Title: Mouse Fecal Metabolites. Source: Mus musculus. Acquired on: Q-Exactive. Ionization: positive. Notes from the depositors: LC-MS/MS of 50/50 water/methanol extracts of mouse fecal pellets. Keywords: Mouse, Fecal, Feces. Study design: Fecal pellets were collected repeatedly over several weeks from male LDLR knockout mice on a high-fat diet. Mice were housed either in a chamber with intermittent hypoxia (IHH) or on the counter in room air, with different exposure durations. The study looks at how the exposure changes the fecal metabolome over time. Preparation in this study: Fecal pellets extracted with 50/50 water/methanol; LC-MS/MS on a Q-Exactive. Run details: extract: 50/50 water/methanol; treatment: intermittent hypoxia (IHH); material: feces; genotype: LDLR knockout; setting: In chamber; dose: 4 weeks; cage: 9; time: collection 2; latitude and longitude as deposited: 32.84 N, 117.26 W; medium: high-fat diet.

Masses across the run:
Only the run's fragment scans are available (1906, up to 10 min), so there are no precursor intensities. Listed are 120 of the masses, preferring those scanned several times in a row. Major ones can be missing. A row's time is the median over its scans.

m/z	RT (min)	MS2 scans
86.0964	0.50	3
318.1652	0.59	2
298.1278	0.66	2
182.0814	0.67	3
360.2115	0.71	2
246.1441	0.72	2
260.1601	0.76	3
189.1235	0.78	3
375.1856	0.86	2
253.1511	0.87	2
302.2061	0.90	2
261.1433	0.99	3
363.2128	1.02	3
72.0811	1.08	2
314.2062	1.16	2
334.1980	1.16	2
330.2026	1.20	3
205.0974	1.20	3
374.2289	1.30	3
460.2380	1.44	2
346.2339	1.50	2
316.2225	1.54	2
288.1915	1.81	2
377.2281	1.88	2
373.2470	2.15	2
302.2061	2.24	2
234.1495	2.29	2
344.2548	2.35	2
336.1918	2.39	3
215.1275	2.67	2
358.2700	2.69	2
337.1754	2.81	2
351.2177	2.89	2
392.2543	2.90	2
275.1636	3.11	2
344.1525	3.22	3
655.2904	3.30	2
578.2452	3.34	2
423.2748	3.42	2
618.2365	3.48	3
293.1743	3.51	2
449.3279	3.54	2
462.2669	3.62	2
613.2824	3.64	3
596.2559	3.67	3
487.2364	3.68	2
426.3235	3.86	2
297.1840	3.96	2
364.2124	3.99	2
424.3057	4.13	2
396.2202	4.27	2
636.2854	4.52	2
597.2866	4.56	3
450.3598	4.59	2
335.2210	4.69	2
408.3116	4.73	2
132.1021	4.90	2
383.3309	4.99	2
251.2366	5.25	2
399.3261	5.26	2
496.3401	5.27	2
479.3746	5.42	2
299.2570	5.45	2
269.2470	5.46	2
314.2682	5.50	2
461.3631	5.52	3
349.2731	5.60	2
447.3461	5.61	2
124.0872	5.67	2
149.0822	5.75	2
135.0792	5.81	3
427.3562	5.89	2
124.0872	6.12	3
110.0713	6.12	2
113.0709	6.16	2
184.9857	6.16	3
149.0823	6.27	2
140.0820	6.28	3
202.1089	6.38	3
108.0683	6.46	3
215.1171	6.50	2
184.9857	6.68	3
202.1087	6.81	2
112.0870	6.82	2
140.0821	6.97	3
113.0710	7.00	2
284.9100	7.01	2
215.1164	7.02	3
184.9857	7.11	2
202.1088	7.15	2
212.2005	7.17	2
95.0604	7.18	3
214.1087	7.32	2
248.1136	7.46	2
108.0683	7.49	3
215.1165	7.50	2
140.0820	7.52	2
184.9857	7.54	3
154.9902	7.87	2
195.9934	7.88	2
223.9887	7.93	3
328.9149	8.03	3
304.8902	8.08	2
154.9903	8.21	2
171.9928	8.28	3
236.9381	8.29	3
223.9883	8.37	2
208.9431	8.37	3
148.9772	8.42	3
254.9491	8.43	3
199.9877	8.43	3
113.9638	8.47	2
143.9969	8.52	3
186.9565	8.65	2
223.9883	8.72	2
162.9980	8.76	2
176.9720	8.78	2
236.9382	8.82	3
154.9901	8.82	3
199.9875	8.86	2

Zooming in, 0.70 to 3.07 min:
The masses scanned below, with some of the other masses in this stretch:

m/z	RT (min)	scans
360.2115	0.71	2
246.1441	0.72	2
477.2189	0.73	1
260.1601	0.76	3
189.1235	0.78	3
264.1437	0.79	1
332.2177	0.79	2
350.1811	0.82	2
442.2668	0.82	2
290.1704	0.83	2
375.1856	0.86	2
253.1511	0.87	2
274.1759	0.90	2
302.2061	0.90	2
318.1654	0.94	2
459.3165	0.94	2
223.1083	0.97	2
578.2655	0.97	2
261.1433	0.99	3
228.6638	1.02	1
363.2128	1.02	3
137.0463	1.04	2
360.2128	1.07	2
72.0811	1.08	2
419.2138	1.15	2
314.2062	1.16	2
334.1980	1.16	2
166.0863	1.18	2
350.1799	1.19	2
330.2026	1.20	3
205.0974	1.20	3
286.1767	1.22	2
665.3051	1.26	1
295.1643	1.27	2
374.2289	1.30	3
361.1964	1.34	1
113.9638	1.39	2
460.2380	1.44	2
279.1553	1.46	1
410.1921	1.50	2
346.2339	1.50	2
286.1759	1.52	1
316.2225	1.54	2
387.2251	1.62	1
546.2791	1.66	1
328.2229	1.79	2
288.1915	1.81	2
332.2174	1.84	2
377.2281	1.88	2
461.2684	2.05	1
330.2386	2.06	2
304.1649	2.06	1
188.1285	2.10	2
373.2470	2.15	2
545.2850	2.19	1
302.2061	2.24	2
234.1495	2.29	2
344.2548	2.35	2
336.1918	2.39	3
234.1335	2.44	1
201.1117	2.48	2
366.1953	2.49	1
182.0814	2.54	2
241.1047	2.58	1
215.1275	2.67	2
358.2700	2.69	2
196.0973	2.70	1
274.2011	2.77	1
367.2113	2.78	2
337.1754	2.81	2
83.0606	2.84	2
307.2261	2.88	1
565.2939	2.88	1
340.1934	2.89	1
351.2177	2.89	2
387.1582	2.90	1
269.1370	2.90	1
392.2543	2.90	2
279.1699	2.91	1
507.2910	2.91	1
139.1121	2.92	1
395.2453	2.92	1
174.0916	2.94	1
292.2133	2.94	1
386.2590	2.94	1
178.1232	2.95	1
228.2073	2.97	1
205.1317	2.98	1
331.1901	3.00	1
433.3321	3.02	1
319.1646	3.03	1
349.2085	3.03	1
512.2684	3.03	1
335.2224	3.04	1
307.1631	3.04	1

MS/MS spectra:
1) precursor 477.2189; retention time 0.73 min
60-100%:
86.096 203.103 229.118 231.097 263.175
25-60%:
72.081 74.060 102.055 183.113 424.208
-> Likely formula C19H32N4O10 ([M+H]+, ion C19H33N4O10+). A better scan would help confirm this. (p = 0.91).
Structure candidates for C19H32N4O10 [M+H]+, most likely first:
  CC(C)C(NC(=O)C(CCC(=O)O)NC(=O)C(CCC(=O)O)NC(=O)C(N)C(C)O)C(=O)O (in silico), p=0.13
  none of these, p=0.87
Peak formulas, by exact mass:
  263.175 = C15H23N2O2+
  231.097 = C9H15N2O5+
  229.118 = C10H17N2O4+
  203.103 = C8H15N2O4+
  183.113 = C9H15N2O2+
  102.055 = C4H8NO2+
  86.096 = C5H12N+
  74.060 = C3H8NO+
  72.081 = C4H10N+

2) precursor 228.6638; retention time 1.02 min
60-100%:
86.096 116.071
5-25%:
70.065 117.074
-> Not annotated.

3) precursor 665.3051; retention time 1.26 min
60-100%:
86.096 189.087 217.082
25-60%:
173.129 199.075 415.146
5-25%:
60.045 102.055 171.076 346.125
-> Small ions: 173.129 C8H17N2O2+, 171.076 C7H11N2O3+, 102.055 C4H8NO2+, 86.096 C5H12N+, 60.045 C2H6NO+.

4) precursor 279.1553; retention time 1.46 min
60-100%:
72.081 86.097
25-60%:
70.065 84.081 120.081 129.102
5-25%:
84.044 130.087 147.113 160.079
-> The ion is C11H23N2O6+. Another ion of the same compound would help confirm this. (p = 0.94).
Peak formulas, by exact mass:
  147.113 = C6H15N2O2+
  130.087 = C6H12NO2+
  129.102 = C6H13N2O+
  120.081 = C8H10N+
  86.097 = C5H12N+
  84.081 = C5H10N+
  84.044 = C4H6NO+
  72.081 = C4H10N+
  70.065 = C4H8N+

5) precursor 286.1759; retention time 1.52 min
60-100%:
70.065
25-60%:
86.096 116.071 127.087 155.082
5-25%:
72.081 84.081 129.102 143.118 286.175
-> Likely formula C13H23N3O4 ([M+H]+, ion C13H24N3O4+). (p = 0.96).
Structure candidates for C13H23N3O4 [M+H]+, most likely first:
  Gly-Pro-Ile, CCC(C)C(NC(=O)C1CCCN1C(=O)CN)C(=O)O, p=0.15
  Gly-Pro-Leu, CC(C)CC(NC(=O)C1CCCN1C(=O)CN)C(=O)O, p=0.10
  none of these, p=0.75
Peak formulas, by exact mass:
  286.175 = C13H24N3O4+ precursor
  155.082 = C7H11N2O2+
  143.118 = C7H15N2O+
  129.102 = C6H13N2O+
  127.087 = C6H11N2O+
  116.071 = C5H10NO2+
  86.096 = C5H12N+
  84.081 = C5H10N+
  72.081 = C4H10N+
  70.065 = C4H8N+

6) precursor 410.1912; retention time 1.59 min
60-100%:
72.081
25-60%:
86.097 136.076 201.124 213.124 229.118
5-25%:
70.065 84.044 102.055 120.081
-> Likely formula C19H27N3O7 ([M+H]+, ion C19H28N3O7+). (p = 0.99). Class: Polypeptides.
Structure candidates for C19H27N3O7 [M+H]+, most likely first:
  Val-Glu-Tyr, CC(C)C(N)C(=O)NC(CCC(=O)O)C(=O)NC(Cc1ccc(O)cc1)C(=O)O, p=0.48
  Glu-Val-Tyr, CC(C)C(NC(=O)C(N)CCC(=O)O)C(=O)NC(Cc1ccc(O)cc1)C(=O)O, p=0.08
  none of these, p=0.44
Peak formulas, by exact mass:
  229.118 = C10H17N2O4+
  213.124 = C10H17N2O3+
  201.124 = C9H17N2O3+
  136.076 = C8H10NO+
  120.081 = C8H10N+
  102.055 = C4H8NO2+
  86.097 = C5H12N+
  84.044 = C4H6NO+
  72.081 = C4H10N+
  70.065 = C4H8N+

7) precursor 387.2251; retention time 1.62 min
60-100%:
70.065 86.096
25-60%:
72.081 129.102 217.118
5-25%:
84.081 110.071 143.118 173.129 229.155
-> Likely formula C17H30N4O6 ([M+H]+, ion C17H31N4O6+). (p = 0.94). Class: Polypeptides.
Structure candidates for C17H30N4O6 [M+H]+, most likely first:
  CCC(C)C(NC(=O)CN)C(=O)N1CCCC1C(=O)NC(C(=O)O)C(C)O (in silico), p=0.07
  CC(C)CC(NC(=O)CN)C(=O)N1CCCC1C(=O)NC(C(=O)O)C(C)O (in silico), p=0.03
  none of these, p=0.90
Peak formulas, by exact mass:
  229.155 = C11H21N2O3+
  217.118 = C9H17N2O4+
  173.129 = C8H17N2O2+
  143.118 = C7H15N2O+
  129.102 = C6H13N2O+
  110.071 = C5H8N3+
  86.096 = C5H12N+
  84.081 = C5H10N+
  72.081 = C4H10N+
  70.065 = C4H8N+

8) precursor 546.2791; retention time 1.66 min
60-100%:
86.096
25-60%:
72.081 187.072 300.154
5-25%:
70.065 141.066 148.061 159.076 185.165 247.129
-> Likely formula C23H39N5O10 ([M+H]+, ion C23H40N5O10+). (p = 0.97). Class: Carboxylic acids and derivatives.
Structure candidates for C23H39N5O10 [M+H]+, most likely first:
  CCC(C)C(NC(=O)C(CCC(=O)O)NC(=O)CN)C(=O)NC(C(=O)NC(CCC(=O)O)C(=O)O)C(C)C (in silico), p=0.13
  none of these, p=0.87
Peak formulas, by exact mass:
  300.154 = C13H22N3O5+
  247.129 = C10H19N2O5+
  187.072 = C7H11N2O4+
  185.165 = C10H21N2O+
  159.076 = C6H11N2O3+
  148.061 = C5H10NO4+
  141.066 = C6H9N2O2+
  86.096 = C5H12N+
  72.081 = C4H10N+
  70.065 = C4H8N+

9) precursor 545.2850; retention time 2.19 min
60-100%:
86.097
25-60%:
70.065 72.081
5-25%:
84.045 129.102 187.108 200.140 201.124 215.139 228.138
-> Small ions: 129.102 C6H13N2O+, 86.097 C5H12N+, 84.045 C4H6NO+, 72.081 C4H10N+, 70.065 C4H8N+. Ranked ion formulas (unconfirmed): C29H41N2O8+ 0.32.

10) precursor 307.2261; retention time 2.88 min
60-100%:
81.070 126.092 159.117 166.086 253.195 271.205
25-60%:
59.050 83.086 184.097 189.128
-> Losses from the precursor: 2 H2O to 271.205, 3 H2O to 253.195. Small ions: 159.117 C12H15+, 83.086 C6H11+, 81.070 C6H9+, 59.050 C3H7O+.

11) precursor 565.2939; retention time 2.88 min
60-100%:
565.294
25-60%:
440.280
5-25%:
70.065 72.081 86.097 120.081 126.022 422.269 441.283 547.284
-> Losses from the precursor: H2O to 547.284. Small ions: 120.081 C8H10N+, 86.097 C5H12N+, 72.081 C4H10N+, 70.065 C4H8N+. Ranked ion formulas (unconfirmed): C29H45N2O7S+ 0.41.

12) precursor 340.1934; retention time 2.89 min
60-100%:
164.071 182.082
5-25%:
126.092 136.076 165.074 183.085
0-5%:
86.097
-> Small ions: 136.076 C8H10NO+, 126.092 C7H12NO+. Ranked ion formulas (unconfirmed): C18H30NO3S+ 0.24.

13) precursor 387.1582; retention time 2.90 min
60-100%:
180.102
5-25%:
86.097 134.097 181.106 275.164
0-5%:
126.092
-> Small ions: 134.097 C9H12N+, 86.097 C5H12N+.

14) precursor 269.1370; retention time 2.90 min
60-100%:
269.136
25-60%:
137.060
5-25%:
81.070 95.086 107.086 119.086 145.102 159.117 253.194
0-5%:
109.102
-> Small ions: 159.117 C12H15+, 145.102 C11H13+, 119.086 C9H11+, 109.102 C8H13+, 107.086 C8H11+, 95.086 C7H11+, 81.070 C6H9+.

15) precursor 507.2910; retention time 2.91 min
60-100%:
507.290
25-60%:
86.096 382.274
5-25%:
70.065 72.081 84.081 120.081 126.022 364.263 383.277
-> Small ions: 120.081 C8H10N+, 86.096 C5H12N+, 84.081 C5H10N+, 72.081 C4H10N+, 70.065 C4H8N+.

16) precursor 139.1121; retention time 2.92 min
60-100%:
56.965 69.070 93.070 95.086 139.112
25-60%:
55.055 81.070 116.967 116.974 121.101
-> Likely formula C9H14O ([M+H]+, ion C9H15O+). (p = 0.73).
Structure candidates for C9H14O [M+H]+, most likely first:
  Trans,cis-2,6-Nonadienal, CCC=CCCC=CC=O, p=0.06
  2-prop-2-enylcyclohexan-1-one, C=CCC1CCCCC1=O, p=0.04
  none of these, p=0.90
Peak formulas, by exact mass:
  139.112 = C9H15O+ precursor
  121.101 = C9H13+ (H2O lost)
  95.086 = C7H11+ (C2H4O lost)
  93.070 = C7H9+ (C2H6O lost)
  81.070 = C6H9+ (C3H6O lost)
  69.070 = C5H9+ (C4H6O lost)
  55.055 = C4H7+ (C5H8O lost)

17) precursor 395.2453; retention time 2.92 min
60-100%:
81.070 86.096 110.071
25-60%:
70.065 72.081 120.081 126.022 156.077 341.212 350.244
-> Small ions: 156.077 C6H10N3O2+, 120.081 C8H10N+, 86.096 C5H12N+, 81.070 C6H9+, 72.081 C4H10N+, 70.065 C4H8N+.

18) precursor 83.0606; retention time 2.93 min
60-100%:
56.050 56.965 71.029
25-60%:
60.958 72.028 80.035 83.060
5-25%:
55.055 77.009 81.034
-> The ion is C4H7N2+. A better scan would help confirm this. Much of the strong signal is not assigned to this ion.

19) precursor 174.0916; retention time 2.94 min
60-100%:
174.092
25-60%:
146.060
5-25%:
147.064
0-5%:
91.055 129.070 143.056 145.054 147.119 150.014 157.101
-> The ion is C11H12NO+. A better scan would help confirm this. (p = 0.97).
Peak formulas, by exact mass:
  174.092 = C11H12NO+ precursor
  146.060 = C9H8NO+ (C2H4 lost)
  129.070 = C10H9+ (CH3NO lost)
  91.055 = C7H7+ (C4H5NO lost)

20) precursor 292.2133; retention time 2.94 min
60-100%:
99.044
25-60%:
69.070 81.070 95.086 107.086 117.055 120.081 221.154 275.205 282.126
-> Ion formula probably C14H30NO5+. Another ion of the same compound would help confirm this. (p = 0.84).
Peak formulas, by exact mass:
  221.154 = C14H21O2+
  120.081 = C8H10N+
  117.055 = C5H9O3+
  107.086 = C8H11+
  99.044 = C5H7O2+
  95.086 = C7H11+
  81.070 = C6H9+
  69.070 = C5H9+

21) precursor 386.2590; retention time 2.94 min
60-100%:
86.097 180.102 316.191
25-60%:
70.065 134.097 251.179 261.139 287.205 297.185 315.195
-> Small ions: 134.097 C9H12N+, 86.097 C5H12N+, 70.065 C4H8N+.

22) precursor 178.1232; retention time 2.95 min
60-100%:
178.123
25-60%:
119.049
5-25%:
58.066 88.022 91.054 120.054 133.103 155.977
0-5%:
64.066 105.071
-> Likely formula C11H15NO ([M+H]+, ion C11H16NO+). A better scan would help confirm this. (p = 0.90).
Peak formulas, by exact mass:
  178.123 = C11H16NO+ precursor
  119.049 = C8H7O+ (C3H9N lost)
  91.054 = C7H7+ (C4H9NO lost)
  58.066 = C3H8N+

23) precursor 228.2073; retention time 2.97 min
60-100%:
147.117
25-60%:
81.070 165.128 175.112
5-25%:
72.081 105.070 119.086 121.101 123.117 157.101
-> Ion formula probably C12H26N3O+. The call may need more than this one scan.

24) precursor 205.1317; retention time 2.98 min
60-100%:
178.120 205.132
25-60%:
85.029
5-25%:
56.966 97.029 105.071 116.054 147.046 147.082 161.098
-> Ion formula probably C10H18N2NaO+. A better scan would help confirm this.

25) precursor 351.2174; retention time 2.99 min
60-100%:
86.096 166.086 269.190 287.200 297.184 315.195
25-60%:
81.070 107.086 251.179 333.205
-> Small ions: 107.086 C8H11+, 86.096 C5H12N+, 81.070 C6H9+.

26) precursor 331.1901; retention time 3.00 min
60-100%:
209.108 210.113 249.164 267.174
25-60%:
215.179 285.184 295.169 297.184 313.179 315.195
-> The ion is C20H27O4+. (p = 0.99).
Peak formulas, by exact mass:
  313.179 = C20H25O3+ (H2O lost)
  295.169 = C20H23O2+ (2 H2O lost)
  285.184 = C19H25O2+ (CH2O2 lost)
  267.174 = C19H23O+ (CH2O2 + H2O lost)
  249.164 = C19H21+
  215.179 = C16H23+

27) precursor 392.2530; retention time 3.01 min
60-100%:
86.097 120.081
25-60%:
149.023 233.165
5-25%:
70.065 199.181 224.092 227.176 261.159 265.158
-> Likely formula C21H33N3O4 ([M+H]+, ion C21H34N3O4+). (p = 0.96).
Structure candidates for C21H33N3O4 [M+H]+, most likely first:
  Ile-Phe-Ile, CCC(C)C(N)C(=O)NC(Cc1ccccc1)C(=O)NC(C(=O)O)C(C)CC, p=0.09
  Leu-Phe-Ile, CCC(C)C(NC(=O)C(Cc1ccccc1)NC(=O)C(N)CC(C)C)C(=O)O, p=0.07
  Leu-Phe-Leu, CC(C)CC(N)C(=O)NC(Cc1ccccc1)C(=O)NC(CC(C)C)C(=O)O, p=0.05
  Ile-Phe-Leu, CCC(C)C(N)C(=O)NC(Cc1ccccc1)C(=O)NC(CC(C)C)C(=O)O, p=0.03
  none of these, p=0.76
Peak formulas, by exact mass:
  265.158 = C19H21O+
  261.159 = C15H21N2O2+
  233.165 = C14H21N2O+
  227.176 = C12H23N2O2+
  224.092 = C11H14NO4+
  199.181 = C11H23N2O+
  149.023 = C8H5O3+
  120.081 = C8H10N+
  86.097 = C5H12N+
  70.065 = C4H8N+

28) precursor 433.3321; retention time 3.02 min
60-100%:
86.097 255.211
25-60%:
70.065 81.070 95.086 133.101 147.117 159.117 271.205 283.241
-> Small ions: 159.117 C12H15+, 147.117 C11H15+, 133.101 C10H13+, 95.086 C7H11+, 86.097 C5H12N+, 81.070 C6H9+, 70.065 C4H8N+.

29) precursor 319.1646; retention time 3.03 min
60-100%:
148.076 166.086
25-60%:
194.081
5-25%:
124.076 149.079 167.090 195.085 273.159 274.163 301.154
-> The ion is C17H23N2O4+. (p = 1.00).
Peak formulas, by exact mass:
  301.154 = C17H21N2O3+ (H2O lost)
  273.159 = C16H21N2O2+ (CH2O2 lost)
  194.081 = C10H12NO3+
  166.086 = C9H12NO2+
  148.076 = C9H10NO+
  124.076 = C7H10NO+

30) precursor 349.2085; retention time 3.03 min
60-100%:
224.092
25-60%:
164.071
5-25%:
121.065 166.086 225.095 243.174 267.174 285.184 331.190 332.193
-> Probably not a sample metabolite as such: calcium adduct ion, CaC16H37O3S+. (p = 0.50)

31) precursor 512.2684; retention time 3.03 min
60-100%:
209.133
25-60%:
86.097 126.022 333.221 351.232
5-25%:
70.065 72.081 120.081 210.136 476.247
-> Likely formula C26H41NO7S ([M+H]+, ion C26H42NO7S+). (p = 0.74). Class: Steroids and steroid derivatives.
Structure candidates for C26H41NO7S [M+H]+, most likely first:
  CC(CCC(=O)NCCS(=O)(=O)O)C1CCC2C3C(O)CC4=CC(=O)CCC4(C)C3CC(O)C12C (in silico), p=0.11
  none of these, p=0.89
Peak formulas, by exact mass:
  476.247 = C26H38NO5S+ (2 H2O lost)
  351.232 = C24H31O2+
  333.221 = C24H29O+
  209.133 = C16H17+
  126.022 = C2H8NO3S+
  120.081 = C8H10N+
  86.097 = C5H12N+
  72.081 = C4H10N+
  70.065 = C4H8N+

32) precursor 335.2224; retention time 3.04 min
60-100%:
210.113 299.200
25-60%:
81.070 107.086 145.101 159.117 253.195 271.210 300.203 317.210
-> Small ions: 159.117 C12H15+, 145.101 C11H13+, 107.086 C8H11+, 81.070 C6H9+.

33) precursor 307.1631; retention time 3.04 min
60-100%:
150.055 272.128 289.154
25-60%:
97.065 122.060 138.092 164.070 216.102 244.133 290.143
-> The ion is C16H23N2O4+. (p = 0.98).
Peak formulas, by exact mass:
  289.154 = C16H21N2O3+ (H2O lost)
  272.128 = C16H18NO3+ (H2O + NH3 lost)
  244.133 = C15H18NO2+ (CH5NO2 lost)
  216.102 = C13H14NO2+ (C3H9NO2 lost)
  164.070 = C9H10NO2+
  150.055 = C8H8NO2+
  138.092 = C8H12NO+
  122.060 = C7H8NO+
  97.065 = C6H9O+

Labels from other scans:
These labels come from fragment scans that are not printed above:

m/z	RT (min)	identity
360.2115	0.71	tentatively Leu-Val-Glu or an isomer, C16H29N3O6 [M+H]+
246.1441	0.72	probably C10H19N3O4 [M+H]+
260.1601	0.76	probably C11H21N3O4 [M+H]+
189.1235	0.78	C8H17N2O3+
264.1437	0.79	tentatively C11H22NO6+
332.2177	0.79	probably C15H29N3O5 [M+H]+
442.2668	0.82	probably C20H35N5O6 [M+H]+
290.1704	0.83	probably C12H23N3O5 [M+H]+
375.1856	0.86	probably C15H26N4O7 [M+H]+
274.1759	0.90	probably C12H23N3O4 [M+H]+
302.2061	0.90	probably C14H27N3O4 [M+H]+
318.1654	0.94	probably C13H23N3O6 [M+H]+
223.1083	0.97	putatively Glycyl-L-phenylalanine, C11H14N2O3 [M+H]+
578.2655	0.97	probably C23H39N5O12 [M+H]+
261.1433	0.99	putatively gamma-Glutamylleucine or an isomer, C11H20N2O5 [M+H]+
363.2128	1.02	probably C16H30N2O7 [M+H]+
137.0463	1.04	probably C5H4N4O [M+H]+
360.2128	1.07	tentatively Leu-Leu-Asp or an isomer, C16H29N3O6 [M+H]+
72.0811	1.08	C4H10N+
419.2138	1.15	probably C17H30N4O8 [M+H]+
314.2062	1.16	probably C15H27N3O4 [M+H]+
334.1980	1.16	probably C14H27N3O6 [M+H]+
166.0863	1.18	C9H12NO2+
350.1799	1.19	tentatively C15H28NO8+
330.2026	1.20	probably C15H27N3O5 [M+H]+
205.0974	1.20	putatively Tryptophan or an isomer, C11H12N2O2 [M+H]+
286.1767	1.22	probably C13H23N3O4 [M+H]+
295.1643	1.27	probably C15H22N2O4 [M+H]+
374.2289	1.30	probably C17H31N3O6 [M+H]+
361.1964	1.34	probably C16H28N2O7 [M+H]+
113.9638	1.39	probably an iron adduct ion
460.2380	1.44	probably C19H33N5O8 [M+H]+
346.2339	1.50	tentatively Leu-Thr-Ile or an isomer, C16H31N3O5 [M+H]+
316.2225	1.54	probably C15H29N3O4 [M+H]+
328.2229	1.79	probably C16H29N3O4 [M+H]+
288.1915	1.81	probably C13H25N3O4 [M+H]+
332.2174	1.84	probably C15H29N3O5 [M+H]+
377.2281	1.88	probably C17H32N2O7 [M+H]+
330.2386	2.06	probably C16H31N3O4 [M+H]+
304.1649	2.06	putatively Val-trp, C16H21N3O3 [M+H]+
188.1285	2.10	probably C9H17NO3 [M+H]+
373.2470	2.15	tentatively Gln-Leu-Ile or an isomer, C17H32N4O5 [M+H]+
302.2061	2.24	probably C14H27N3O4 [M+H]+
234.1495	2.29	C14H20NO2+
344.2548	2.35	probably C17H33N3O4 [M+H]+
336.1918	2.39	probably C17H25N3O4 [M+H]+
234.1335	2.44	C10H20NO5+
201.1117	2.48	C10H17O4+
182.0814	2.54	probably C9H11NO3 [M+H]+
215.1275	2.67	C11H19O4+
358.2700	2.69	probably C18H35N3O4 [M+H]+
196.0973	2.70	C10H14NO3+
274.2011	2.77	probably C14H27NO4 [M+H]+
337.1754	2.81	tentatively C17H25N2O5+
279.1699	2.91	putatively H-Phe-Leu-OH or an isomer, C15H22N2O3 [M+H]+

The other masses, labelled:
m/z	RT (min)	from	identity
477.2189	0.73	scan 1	probably C19H32N4O10 [M+H]+
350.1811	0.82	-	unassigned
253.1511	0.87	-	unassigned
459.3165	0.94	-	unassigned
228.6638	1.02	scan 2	unassigned
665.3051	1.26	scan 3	unassigned
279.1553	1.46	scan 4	probably C11H23N2O6+
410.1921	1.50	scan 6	probably C19H27N3O7 [M+H]+
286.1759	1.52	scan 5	probably C13H23N3O4 [M+H]+
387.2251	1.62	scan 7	probably C17H30N4O6 [M+H]+
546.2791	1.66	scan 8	probably C23H39N5O10 [M+H]+
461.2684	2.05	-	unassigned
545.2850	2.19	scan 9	unassigned
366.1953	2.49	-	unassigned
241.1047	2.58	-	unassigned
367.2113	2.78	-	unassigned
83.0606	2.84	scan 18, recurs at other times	probably C4H7N2+ (the spectrum may be mixed) (perhaps background, or a peak's tail)
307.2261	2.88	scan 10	unassigned
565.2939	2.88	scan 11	unassigned
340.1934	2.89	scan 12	unassigned
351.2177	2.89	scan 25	unassigned
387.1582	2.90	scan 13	unassigned
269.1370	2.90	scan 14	unassigned
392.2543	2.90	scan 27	probably C21H33N3O4 [M+H]+
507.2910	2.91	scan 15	unassigned
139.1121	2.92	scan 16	probably C9H14O [M+H]+
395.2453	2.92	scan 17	unassigned
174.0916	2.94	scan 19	probably C11H12NO+
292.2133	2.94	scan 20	tentatively C14H30NO5+
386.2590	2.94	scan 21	unassigned
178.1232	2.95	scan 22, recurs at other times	probably C11H15NO [M+H]+ (perhaps background, or a peak's tail)
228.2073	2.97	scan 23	tentatively C12H26N3O+
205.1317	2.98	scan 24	tentatively C10H18N2NaO+
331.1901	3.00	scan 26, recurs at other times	C20H27O4+ (perhaps background, or a peak's tail)
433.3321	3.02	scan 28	unassigned
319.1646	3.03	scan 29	C17H23N2O4+
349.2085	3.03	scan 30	probably a calcium adduct ion
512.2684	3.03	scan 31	probably C26H41NO7S [M+H]+
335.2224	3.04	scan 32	unassigned
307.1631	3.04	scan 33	C16H23N2O4+